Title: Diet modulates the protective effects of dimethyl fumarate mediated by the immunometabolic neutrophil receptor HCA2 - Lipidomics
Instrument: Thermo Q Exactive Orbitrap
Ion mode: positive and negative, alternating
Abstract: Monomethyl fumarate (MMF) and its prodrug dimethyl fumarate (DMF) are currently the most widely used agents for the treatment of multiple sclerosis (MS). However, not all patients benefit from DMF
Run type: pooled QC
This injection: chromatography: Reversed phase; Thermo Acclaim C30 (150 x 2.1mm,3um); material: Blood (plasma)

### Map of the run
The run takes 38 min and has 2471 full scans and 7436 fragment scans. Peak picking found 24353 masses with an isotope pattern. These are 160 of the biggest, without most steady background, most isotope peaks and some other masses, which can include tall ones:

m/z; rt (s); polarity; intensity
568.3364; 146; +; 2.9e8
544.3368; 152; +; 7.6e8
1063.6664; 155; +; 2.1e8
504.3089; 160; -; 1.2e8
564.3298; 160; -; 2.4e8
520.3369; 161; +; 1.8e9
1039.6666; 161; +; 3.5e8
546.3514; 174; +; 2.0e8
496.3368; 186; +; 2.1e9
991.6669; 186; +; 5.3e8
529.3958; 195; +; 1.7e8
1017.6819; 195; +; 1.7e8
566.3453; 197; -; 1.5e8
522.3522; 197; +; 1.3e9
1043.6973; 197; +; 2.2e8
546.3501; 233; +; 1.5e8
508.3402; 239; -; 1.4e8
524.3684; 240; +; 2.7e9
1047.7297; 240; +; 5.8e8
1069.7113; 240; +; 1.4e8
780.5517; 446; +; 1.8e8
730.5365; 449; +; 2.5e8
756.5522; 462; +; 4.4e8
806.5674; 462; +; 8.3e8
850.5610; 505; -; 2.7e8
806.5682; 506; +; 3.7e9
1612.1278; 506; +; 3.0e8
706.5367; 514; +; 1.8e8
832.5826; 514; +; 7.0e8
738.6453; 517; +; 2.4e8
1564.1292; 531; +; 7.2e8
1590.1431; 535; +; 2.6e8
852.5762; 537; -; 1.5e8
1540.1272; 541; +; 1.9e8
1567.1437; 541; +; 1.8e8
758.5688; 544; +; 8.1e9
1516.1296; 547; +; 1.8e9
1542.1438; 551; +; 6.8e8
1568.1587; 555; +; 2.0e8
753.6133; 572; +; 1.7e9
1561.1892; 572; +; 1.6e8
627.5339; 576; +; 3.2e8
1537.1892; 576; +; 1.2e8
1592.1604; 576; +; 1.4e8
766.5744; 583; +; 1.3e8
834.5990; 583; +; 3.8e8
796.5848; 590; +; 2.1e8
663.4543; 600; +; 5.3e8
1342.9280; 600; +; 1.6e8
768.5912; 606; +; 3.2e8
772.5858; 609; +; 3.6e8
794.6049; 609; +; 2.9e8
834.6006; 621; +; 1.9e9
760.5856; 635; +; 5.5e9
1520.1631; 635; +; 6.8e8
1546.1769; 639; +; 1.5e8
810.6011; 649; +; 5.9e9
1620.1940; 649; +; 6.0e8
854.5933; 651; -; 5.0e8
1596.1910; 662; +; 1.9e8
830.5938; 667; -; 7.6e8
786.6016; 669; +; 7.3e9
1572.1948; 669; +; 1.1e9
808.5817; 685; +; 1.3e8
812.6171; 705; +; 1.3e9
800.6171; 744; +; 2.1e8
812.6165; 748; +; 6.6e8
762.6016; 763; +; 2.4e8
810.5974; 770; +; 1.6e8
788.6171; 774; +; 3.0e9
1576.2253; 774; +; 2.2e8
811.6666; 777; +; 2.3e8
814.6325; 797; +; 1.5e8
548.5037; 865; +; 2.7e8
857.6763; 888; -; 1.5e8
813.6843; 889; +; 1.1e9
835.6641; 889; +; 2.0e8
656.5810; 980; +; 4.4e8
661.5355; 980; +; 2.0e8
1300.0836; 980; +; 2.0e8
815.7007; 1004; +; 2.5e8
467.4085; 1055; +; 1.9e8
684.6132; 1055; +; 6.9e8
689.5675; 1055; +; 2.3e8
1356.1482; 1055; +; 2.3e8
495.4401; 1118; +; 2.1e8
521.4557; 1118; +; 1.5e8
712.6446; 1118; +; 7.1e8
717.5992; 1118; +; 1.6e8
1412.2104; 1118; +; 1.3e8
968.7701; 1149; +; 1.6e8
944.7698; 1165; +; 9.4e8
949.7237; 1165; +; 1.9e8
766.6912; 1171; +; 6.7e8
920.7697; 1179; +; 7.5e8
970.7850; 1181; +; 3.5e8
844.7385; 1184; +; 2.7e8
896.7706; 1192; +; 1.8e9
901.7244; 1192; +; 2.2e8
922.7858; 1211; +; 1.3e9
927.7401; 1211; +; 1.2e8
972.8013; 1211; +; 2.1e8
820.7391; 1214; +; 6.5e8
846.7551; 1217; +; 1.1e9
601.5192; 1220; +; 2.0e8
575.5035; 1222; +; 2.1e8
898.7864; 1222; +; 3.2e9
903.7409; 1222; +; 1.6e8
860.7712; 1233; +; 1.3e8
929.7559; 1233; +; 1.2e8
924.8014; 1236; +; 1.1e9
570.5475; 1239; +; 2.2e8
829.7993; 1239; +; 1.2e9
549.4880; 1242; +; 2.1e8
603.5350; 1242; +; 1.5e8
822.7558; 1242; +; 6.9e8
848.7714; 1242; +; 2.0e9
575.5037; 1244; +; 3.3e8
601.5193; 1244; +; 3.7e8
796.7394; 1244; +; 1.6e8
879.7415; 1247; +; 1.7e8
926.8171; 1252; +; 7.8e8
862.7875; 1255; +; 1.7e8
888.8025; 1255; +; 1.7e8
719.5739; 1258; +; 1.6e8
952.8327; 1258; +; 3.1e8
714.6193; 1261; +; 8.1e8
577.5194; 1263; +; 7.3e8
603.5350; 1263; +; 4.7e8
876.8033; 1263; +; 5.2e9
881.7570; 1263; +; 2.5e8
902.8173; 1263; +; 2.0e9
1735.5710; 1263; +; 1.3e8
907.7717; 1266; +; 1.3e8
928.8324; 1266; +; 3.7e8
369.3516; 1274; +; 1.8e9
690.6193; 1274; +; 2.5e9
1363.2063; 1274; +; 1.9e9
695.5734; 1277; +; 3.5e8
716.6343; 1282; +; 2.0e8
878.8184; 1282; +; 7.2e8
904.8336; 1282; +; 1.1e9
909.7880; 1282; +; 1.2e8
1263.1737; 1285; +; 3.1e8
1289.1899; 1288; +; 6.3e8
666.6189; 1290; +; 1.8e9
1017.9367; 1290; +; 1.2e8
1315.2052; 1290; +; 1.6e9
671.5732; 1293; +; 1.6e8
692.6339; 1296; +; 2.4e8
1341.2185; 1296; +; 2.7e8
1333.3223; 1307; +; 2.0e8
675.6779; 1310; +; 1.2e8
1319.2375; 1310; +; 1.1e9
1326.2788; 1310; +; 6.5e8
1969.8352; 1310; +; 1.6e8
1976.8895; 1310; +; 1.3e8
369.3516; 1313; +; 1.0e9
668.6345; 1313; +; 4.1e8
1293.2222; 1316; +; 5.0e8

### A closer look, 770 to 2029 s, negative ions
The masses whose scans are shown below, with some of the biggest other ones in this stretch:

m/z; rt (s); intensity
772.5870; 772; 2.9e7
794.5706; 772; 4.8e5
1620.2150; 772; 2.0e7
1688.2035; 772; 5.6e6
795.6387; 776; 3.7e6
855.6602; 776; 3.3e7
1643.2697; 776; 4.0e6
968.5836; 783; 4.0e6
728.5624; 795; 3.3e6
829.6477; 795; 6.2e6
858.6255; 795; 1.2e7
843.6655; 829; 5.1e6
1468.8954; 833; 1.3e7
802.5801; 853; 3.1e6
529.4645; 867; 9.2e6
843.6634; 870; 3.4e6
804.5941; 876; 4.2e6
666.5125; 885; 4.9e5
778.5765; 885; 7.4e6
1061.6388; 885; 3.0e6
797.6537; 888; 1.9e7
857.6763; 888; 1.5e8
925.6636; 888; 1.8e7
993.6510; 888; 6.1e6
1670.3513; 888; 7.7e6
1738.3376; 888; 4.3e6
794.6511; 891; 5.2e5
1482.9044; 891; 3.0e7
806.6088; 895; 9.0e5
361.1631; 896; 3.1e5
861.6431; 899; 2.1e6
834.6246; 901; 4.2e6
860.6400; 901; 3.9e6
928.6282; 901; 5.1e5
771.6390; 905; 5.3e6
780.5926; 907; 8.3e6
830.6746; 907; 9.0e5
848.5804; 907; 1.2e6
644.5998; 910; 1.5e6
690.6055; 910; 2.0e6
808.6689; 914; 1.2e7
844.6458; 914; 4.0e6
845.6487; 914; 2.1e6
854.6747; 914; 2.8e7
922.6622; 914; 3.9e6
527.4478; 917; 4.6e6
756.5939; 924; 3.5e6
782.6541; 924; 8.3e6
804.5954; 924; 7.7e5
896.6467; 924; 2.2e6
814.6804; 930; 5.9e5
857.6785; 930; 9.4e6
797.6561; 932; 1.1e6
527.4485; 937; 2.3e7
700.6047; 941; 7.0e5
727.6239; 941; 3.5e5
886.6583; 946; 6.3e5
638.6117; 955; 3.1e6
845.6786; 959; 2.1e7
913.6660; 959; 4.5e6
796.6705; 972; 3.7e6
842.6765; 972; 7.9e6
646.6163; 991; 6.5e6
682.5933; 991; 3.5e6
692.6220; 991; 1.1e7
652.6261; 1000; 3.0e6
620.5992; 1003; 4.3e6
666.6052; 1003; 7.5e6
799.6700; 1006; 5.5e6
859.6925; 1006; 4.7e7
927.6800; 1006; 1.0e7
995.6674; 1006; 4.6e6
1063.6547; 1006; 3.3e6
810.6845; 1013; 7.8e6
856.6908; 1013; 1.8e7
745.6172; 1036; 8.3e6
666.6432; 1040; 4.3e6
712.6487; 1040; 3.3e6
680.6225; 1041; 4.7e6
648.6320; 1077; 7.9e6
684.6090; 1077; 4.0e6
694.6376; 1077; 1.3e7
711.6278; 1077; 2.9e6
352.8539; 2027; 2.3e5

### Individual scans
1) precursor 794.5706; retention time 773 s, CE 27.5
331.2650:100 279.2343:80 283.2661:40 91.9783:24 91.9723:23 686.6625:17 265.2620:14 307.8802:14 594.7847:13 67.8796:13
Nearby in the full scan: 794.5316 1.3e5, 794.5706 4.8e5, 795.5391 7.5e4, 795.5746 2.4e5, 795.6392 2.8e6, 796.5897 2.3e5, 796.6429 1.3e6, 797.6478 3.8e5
Likely the lipid PE 38:1 (C43H84NO8P, [M+Na-2H]-). Another ion of the same compound would help confirm this.
Peaks: 279.2343: C18H31O2-; 283.2661: C18H35O2-

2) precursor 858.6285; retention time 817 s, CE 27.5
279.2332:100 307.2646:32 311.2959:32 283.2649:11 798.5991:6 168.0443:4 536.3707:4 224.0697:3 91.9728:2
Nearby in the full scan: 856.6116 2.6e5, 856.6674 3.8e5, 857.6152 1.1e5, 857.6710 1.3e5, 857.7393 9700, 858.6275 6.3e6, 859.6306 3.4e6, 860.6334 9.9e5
[M+HCOO]- of PC 38:2, C46H88NO8P.
Peaks: 168.0443: C4H11NO4P-; 279.2332: C18H31O2-; 283.2649: C18H35O2-; 307.2646: C20H35O2-; 311.2959: C20H39O2-

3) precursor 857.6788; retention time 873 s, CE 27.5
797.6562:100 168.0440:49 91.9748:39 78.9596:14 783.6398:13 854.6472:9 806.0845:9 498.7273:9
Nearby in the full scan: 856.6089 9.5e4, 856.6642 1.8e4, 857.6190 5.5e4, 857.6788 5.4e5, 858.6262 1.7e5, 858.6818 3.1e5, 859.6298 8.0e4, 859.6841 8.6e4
Lipid: SM 42:2;O2 (C47H93N2O6P, [M+HCOO]-). Only the total of carbons and double bonds is known.
Peaks: 78.9596: O3P-; 168.0440: C4H11NO4P-; 783.6398: C45H88N2O6P-; 797.6562: C46H90N2O6P-

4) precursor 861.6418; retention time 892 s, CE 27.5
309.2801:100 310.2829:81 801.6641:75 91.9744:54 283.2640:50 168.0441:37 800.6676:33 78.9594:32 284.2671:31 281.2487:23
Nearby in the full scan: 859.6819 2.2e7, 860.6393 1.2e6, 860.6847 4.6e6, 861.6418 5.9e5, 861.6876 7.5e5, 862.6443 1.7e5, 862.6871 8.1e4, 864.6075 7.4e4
Likely the lipid PC 38:1 (C46H90NO8P, [M+HCOO]-). What was isolated is the M+1 isotope of that ion. The spectrum may be mixed.

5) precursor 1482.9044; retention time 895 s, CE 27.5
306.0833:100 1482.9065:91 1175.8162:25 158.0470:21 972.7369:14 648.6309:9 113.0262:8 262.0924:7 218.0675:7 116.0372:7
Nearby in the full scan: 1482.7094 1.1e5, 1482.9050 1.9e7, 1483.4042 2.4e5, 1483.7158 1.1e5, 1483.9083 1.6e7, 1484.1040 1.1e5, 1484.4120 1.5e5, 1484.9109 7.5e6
Tentative composition C73H132N3O27-.
Peaks: 158.0470: C6H8NO4-; 218.0675: C8H12NO6-; 262.0924: C10H16NO7-; 306.0833: C11H16NO9-; 1482.9065: C73H132N3O27- precursor

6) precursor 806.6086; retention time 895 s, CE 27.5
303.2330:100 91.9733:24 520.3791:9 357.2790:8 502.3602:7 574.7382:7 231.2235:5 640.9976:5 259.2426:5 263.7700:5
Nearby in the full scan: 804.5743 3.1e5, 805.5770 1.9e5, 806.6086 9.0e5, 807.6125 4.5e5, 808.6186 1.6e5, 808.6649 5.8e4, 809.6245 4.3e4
C47H85NO7P-; most likely C47H86NO7P as [M-H]-. No structure assigned. Class: Glycerophospholipids.
Peaks: 259.2426: C19H31-; 303.2330: C20H31O2-; 357.2790: C24H37O2-; 520.3791: C27H55NO6P-

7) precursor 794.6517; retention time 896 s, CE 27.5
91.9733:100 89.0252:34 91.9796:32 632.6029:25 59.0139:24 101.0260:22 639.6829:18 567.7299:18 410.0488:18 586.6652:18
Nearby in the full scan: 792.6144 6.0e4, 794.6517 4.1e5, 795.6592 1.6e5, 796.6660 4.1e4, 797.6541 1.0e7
Tentative composition C47H88NO8-.

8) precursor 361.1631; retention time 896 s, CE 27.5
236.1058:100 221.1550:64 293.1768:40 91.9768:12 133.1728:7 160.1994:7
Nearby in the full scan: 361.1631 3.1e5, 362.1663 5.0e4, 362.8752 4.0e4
C18H26NaO6-; most likely C17H26O4 as [M-H+HCOONa]-. No structure assigned. Another ion of the same compound would help confirm this.
Peaks: 221.1550: C14H21O2-; 236.1058: C13H16O4-•; 293.1768: C17H25O4-

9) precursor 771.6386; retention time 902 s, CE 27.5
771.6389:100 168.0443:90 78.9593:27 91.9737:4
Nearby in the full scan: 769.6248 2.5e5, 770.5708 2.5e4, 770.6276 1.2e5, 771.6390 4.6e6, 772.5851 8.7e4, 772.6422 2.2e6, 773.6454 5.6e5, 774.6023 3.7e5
Likely the lipid SM 39:1;O2 (C44H89N2O6P, [M-H]-).
Peaks: 78.9593: O3P-; 168.0443: C4H11NO4P-; 771.6389: C44H88N2O6P- precursor

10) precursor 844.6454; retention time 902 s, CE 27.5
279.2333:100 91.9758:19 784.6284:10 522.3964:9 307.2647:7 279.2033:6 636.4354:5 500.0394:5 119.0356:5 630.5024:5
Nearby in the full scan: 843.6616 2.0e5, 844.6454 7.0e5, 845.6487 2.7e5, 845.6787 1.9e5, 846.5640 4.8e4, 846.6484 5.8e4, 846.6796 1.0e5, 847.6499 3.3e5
A weak lead: PC O-38:2, C46H90NO7P, [M+HCOO]-.
Peaks: 119.0356: C4H7O4-; 279.2333: C18H31O2-; 307.2647: C20H35O2-; 522.3964: C27H57NO6P-; 784.6284: C45H87NO7P-

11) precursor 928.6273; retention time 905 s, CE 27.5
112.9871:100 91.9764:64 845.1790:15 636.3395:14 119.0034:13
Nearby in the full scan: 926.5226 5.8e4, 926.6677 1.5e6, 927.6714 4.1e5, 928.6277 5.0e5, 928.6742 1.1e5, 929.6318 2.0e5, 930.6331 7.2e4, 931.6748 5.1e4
Tentative composition C48H92NNaO12P-. Another ion of the same compound would help confirm this.
Peaks: 112.9871: C2H2NaO4-

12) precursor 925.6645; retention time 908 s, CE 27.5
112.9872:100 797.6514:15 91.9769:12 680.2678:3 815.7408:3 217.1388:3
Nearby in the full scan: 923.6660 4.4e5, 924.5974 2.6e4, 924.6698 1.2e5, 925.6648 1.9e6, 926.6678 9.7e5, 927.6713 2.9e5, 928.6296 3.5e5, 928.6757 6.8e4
This mass peaks at the same time as that of scan 3, and the two masses fit one molecule, C47H93N2O6P, as [M+HCOO]- there and [M+HCOO+HCOONa]- here. The ion is then C49H95N2NaO10P-.

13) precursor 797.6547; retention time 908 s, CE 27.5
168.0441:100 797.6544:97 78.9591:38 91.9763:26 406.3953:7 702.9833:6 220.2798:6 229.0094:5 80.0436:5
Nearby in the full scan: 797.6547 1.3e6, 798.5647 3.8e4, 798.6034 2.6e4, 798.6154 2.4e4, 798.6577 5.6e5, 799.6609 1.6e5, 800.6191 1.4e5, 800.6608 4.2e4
This mass peaks at the same time as that of scan 3, which has this ion among its fragments, so it may be a piece broken off in the ion source. Without that clue: Likely the lipid SM 41:2;O2 (C46H91N2O6P, [M-H]-).
Peaks: 78.9591: O3P-; 168.0441: C4H11NO4P-; 797.6544: C46H90N2O6P- precursor

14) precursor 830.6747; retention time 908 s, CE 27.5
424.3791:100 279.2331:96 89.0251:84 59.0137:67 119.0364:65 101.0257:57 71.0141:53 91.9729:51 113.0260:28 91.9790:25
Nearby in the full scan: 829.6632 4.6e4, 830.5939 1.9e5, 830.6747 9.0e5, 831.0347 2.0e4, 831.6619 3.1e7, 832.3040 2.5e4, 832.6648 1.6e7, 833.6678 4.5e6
Likely the lipid HexCer 41:0;O4 (C47H93NO10, [M-H]-).
Peaks: 59.0137: C2H3O2-; 71.0141: C3H3O2-; 89.0251: C3H5O3-; 101.0257: C4H5O3-; 119.0364: C4H7O4-; 279.2331: C18H31O2-; 424.3791: C26H50NO3-

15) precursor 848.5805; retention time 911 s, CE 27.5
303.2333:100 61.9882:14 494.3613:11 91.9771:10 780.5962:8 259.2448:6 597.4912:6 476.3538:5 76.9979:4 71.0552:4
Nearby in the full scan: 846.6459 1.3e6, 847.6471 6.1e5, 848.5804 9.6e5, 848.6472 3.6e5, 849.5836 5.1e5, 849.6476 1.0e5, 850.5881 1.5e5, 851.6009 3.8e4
Tentative composition C46H84NNaO9P-. Another ion of the same compound would help confirm this.
Peaks: 259.2448: C19H31-

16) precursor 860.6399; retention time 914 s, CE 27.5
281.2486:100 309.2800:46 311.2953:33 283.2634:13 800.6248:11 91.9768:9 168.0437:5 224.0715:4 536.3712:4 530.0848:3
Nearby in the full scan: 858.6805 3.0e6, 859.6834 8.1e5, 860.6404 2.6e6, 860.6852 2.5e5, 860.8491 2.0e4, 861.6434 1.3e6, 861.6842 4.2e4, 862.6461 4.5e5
PC 38:1, C46H90NO8P, [M+HCOO]-; phosphatidylcholine by its class-specific fragments. Sum composition; the individual chains are not resolved.
Peaks: 168.0437: C4H11NO4P-; 281.2486: C18H33O2-; 283.2634: C18H35O2-; 309.2800: C20H37O2-; 311.2953: C20H39O2-

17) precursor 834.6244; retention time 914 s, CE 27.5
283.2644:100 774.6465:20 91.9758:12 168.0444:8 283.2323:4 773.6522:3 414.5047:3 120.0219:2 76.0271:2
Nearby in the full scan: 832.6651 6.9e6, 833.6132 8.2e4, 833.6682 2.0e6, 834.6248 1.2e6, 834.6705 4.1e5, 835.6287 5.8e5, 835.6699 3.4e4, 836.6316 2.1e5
Likely the lipid PC 36:0 (C44H88NO8P, [M+HCOO]-).
Peaks: 168.0444: C4H11NO4P-; 283.2644: C18H35O2-

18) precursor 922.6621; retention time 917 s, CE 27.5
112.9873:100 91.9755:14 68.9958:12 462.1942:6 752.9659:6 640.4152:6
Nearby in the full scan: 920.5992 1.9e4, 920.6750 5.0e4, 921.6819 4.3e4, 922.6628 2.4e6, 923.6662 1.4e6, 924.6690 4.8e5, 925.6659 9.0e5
Composition C50H91F3NO10-; not identified further. Another ion of the same compound would help confirm this.

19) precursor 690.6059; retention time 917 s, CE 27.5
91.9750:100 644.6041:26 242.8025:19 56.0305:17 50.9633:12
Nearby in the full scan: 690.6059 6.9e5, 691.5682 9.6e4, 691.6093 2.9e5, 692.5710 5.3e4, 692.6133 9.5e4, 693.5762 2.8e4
Tentative composition C43H80NO5-.
Peaks: 644.6041: C42H78NO3-

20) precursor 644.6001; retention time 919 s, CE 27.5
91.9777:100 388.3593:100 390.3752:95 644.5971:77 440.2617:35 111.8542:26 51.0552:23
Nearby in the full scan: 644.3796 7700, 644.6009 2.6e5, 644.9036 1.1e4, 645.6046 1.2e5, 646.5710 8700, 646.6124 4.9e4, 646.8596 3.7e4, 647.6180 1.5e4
Composition C42H78NO3-; not identified further. This scan alone may not settle the call.
Peaks: 388.3593: C26H46NO-; 390.3752: C26H48NO-; 644.5971: C42H78NO3- precursor

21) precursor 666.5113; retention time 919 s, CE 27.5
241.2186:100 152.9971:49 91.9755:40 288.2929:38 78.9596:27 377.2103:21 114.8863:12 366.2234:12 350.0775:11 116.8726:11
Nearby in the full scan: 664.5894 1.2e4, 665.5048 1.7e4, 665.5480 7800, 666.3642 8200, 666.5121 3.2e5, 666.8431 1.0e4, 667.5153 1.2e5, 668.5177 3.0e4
Formula candidates: C35H73NO8P-, score 0.43.

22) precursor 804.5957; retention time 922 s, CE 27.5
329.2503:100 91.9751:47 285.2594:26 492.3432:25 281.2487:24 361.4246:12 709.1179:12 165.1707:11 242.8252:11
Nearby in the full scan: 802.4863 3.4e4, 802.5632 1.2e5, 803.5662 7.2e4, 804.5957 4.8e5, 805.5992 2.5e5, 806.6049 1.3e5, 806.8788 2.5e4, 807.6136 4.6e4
Tentative composition C45H81F3NO7-. Another ion of the same compound would help confirm this.

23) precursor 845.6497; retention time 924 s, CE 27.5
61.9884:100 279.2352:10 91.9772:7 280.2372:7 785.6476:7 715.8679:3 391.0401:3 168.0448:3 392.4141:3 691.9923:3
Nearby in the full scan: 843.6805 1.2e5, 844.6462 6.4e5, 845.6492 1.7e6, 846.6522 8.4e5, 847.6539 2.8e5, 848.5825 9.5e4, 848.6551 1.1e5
Tentative composition C47H91NO9P-. Class: Glycerophospholipids. What was isolated is the M+1 isotope of that ion.

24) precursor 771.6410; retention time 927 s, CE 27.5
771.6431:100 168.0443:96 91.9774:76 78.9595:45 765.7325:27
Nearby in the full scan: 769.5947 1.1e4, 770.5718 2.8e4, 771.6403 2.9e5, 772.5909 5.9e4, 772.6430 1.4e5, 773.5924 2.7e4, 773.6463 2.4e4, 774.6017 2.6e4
C44H88N2O6P-; most likely C44H89N2O6P as [M-H]-. No structure assigned. Class: Sphingolipids.
Peaks: 78.9595: O3P-; 168.0443: C4H11NO4P-; 771.6431: C44H88N2O6P- precursor

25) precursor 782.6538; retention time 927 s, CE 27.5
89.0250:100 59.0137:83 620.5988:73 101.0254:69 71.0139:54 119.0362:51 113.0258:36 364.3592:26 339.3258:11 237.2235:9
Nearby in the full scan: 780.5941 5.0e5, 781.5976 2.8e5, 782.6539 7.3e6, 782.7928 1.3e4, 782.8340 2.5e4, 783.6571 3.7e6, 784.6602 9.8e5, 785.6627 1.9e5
[M-H]- of HexCer 40:1;O2, C46H89NO8.
Peaks: 59.0137: C2H3O2-; 71.0139: C3H3O2-; 89.0250: C3H5O3-; 101.0254: C4H5O3-; 113.0258: C5H5O3-; 119.0362: C4H7O4-; 237.2235: C16H29O-; 339.3258: C22H43O2-; 364.3592: C24H46NO-; 620.5988: C40H78NO3-

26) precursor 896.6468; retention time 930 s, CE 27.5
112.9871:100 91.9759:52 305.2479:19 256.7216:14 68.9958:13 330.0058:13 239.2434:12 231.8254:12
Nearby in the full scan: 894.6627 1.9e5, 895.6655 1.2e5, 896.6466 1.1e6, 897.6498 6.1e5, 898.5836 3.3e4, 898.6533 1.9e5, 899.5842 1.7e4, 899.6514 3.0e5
Elutes with scan 25, and the two masses fit one molecule, C46H89NO8, as [M-H]- there and [M+CF3COO]- here. So this ion is probably C48H89F3NO10-.

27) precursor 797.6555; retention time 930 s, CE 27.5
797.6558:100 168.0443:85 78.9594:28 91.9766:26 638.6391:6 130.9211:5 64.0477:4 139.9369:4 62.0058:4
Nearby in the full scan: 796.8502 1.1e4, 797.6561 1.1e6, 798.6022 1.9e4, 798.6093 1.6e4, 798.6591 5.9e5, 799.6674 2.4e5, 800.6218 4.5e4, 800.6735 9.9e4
Likely the lipid SM 41:2;O2 (C46H91N2O6P, [M-H]-).
Peaks: 78.9594: O3P-; 168.0443: C4H11NO4P-; 797.6558: C46H90N2O6P- precursor

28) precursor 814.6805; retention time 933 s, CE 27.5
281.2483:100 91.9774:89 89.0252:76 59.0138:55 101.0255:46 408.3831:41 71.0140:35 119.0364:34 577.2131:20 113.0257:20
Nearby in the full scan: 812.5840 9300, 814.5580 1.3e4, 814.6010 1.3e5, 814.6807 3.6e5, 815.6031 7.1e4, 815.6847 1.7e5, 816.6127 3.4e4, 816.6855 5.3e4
Small ions: 113.0257 C5H5O3-, 101.0255 C4H5O3-, 89.0252 C3H5O3-, 71.0140 C3H3O2-, 59.0138 C2H3O2-.

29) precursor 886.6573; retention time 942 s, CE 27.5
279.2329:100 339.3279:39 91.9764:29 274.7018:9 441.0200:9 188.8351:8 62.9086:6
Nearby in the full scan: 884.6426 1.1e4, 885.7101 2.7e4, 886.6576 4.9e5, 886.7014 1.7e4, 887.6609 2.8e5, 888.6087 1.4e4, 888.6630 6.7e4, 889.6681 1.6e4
C49H93NO10P-; most likely C48H92NO8P as [M+HCOO]-. No structure assigned. Class: Glycerophospholipids. This scan alone may not settle the call.
Peaks: 279.2329: C18H31O2-; 339.3279: C22H43O2-

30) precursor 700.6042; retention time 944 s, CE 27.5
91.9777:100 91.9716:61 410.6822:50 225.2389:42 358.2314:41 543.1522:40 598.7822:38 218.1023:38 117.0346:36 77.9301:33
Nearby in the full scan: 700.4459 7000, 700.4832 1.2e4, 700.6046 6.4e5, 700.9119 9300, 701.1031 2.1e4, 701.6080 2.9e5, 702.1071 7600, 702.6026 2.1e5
Tentative composition C42H83ClNO4-. Another ion of the same compound would help confirm this. Much of the strong signal is not assigned to this ion.

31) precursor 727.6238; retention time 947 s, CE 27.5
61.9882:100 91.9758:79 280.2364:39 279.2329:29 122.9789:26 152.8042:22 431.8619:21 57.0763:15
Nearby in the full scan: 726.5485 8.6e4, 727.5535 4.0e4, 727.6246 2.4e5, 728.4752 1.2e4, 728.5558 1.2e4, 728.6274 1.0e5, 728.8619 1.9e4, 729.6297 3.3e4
Tentative composition C47H83O5-. Much of the strong signal is not assigned to this ion.

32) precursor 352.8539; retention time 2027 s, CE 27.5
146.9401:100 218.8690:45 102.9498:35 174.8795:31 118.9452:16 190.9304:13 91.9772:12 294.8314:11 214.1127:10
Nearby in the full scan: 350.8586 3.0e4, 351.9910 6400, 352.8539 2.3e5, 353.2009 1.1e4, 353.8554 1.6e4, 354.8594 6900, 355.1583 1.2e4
Likely inorganic or metal-containing ion.

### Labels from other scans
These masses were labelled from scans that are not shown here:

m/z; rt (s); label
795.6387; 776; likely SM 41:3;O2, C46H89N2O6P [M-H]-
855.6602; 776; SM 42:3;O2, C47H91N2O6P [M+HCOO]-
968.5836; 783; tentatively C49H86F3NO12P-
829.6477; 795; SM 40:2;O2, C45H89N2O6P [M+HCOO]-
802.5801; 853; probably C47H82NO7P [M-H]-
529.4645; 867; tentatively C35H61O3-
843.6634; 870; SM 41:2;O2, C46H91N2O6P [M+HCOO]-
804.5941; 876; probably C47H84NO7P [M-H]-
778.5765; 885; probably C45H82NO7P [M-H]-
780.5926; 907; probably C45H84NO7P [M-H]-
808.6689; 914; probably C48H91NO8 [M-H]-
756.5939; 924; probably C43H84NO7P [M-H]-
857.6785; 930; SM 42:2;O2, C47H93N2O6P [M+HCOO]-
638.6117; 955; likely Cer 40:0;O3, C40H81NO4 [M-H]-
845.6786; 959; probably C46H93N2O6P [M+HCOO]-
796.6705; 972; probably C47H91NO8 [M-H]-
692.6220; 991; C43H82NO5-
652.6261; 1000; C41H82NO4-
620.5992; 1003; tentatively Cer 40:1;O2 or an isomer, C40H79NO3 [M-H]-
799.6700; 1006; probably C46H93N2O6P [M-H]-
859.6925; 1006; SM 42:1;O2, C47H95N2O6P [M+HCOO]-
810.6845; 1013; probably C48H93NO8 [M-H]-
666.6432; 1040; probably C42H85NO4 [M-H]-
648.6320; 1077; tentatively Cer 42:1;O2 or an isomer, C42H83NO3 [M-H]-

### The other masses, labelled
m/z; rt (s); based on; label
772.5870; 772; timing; probably [M-H]- of the molecule that gives 794.5706 (likely PE 38:1)
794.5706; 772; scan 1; likely PE 38:1, C43H84NO8P [M+Na-2H]-
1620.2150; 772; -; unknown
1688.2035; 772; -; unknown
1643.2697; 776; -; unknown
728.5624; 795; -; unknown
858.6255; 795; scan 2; PC 38:2, C46H88NO8P [M+HCOO]-
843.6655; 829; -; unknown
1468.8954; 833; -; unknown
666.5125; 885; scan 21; unknown
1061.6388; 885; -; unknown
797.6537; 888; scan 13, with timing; likely SM 41:2;O2, C46H91N2O6P [M-H]-, though it may just be an in-source fragment of the molecule that gives 857.6763 (SM 42:2;O2)
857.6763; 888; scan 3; SM 42:2;O2, C47H93N2O6P [M+HCOO]-
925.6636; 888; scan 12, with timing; probably [M+HCOO+HCOONa]- of the molecule that gives 857.6763 (SM 42:2;O2)
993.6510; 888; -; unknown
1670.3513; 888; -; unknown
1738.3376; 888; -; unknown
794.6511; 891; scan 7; tentatively C47H88NO8-
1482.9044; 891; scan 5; tentatively C73H132N3O27-
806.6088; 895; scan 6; probably C47H86NO7P [M-H]-
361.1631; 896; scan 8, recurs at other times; probably C17H26O4 [M-H+HCOONa]- (perhaps background, or a peak's tail)
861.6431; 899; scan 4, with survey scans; probably an isotope peak of 860.6400
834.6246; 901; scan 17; likely PC 36:0, C44H88NO8P [M+HCOO]-
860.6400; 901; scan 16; PC 38:1, C46H90NO8P [M+HCOO]-
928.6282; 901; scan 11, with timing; probably [M+HCOO+HCOONa]- of the molecule that gives 860.6400 (PC 38:1)
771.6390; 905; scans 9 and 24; likely SM 39:1;O2, C44H89N2O6P [M-H]-
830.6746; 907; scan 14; likely HexCer 41:0;O4, C47H93NO10 [M-H]-
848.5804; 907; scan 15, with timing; probably [M-H+HCOONa]- of the molecule that gives 780.5926 (C45H84NO7P)
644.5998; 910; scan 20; probably C42H78NO3-
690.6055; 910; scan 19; tentatively C43H80NO5-
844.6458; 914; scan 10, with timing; tentatively PC O-38:2, C46H90NO7P [M+HCOO]-, though it may just be [M+Cl]- of the molecule that gives 808.6689 (C48H91NO8)
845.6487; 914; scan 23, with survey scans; probably an isotope peak of 844.6458
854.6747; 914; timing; probably [M+HCOO]- of the molecule that gives 808.6689 (C48H91NO8)
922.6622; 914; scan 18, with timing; probably [M+CF3COO]- of the molecule that gives 808.6689 (C48H91NO8)
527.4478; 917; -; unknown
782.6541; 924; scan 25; HexCer 40:1;O2, C46H89NO8 [M-H]-
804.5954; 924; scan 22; tentatively C45H81F3NO7-
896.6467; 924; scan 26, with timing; probably [M+CF3COO]- of the molecule that gives 782.6541 (HexCer 40:1;O2)
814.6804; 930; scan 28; unknown
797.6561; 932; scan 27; likely SM 41:2;O2, C46H91N2O6P [M-H]-
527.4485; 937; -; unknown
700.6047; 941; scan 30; tentatively C42H83ClNO4- (the spectrum may be mixed)
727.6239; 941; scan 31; tentatively C47H83O5- (the spectrum may be mixed)
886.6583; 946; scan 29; probably C48H92NO8P [M+HCOO]-
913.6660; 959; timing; probably [M+HCOO+HCOONa]- of the molecule that gives 845.6786 (C46H93N2O6P)
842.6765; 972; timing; probably [M+HCOO]- of the molecule that gives 796.6705 (C47H91NO8)
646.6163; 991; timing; probably [M-H]- of the molecule that gives 692.6220 (C42H81NO3)
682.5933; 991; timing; probably [M+Cl]- of the molecule that gives 692.6220 (C42H81NO3)
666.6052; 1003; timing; probably [M+HCOO]- of the molecule that gives 620.5992 (tentatively Cer 40:1;O2 or an isomer)
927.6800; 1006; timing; probably [M+HCOO+HCOONa]- of the molecule that gives 859.6925 (SM 42:1;O2)
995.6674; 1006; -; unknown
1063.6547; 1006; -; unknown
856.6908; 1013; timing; probably [M+HCOO]- of the molecule that gives 810.6845 (C48H93NO8)
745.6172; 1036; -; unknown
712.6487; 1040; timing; probably [M+HCOO]- of the molecule that gives 666.6432 (C42H85NO4)
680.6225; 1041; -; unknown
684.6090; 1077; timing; probably [M+Cl]- of the molecule that gives 648.6320 (tentatively Cer 42:1;O2 or an isomer)
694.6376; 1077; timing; probably [M+HCOO]- of the molecule that gives 648.6320 (tentatively Cer 42:1;O2 or an isomer)
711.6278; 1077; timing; probably [M+NO3]- of the molecule that gives 648.6320 (tentatively Cer 42:1;O2 or an isomer)
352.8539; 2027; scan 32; probably an inorganic or metal-containing ion

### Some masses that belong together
- At 772 s, 2 masses probably come from one molecule, likely PE 38:1 (C43H84NO8P): 794.5706 [M+Na-2H]- and 772.5870 [M-H]-.
- At 888 s, 2 masses probably come from one molecule, SM 42:2;O2 (C47H93N2O6P): 857.6763 [M+HCOO]- and 925.6636 [M+HCOO+HCOONa]-.
- At 901 s, 2 masses probably come from one molecule, PC 38:1 (C46H90NO8P): 860.6400 [M+HCOO]- and 928.6282 [M+HCOO+HCOONa]-.
- At 907 s, 2 masses probably come from one molecule, C45H84NO7P: 780.5926 [M-H]- and 848.5804 [M-H+HCOONa]-.
- At 914 s, 3 masses probably come from one molecule, C48H91NO8: 808.6689 [M-H]-, 854.6747 [M+HCOO]- and 922.6622 [M+CF3COO]-.
- At 924 s, 2 masses probably come from one molecule, HexCer 40:1;O2 (C46H89NO8): 782.6541 [M-H]- and 896.6467 [M+CF3COO]-.
- At 959 s, 2 masses probably come from one molecule, C46H93N2O6P: 845.6786 [M+HCOO]- and 913.6660 [M+HCOO+HCOONa]-.
- At 972 s, 2 masses probably come from one molecule, C47H91NO8: 796.6705 [M-H]- and 842.6765 [M+HCOO]-.
- At 991 s, 3 masses probably come from one molecule, C42H81NO3: 692.6220 [M+HCOO]-, 646.6163 [M-H]- and 682.5933 [M+Cl]-.
- At 1003 s, 2 masses probably come from one molecule, tentatively Cer 40:1;O2 or an isomer (C40H79NO3): 620.5992 [M-H]- and 666.6052 [M+HCOO]-.
- At 1006 s, 2 masses probably come from one molecule, SM 42:1;O2 (C47H95N2O6P): 859.6925 [M+HCOO]- and 927.6800 [M+HCOO+HCOONa]-.
- At 1013 s, 2 masses probably come from one molecule, C48H93NO8: 810.6845 [M-H]- and 856.6908 [M+HCOO]-.
- At 1040 s, 2 masses probably come from one molecule, C42H85NO4: 666.6432 [M-H]- and 712.6487 [M+HCOO]-.
- At 1077 s, 4 masses probably come from one molecule, tentatively Cer 42:1;O2 or an isomer (C42H83NO3): 648.6320 [M-H]-, 694.6376 [M+HCOO]-, 684.6090 [M+Cl]- and 711.6278 [M+NO3]-.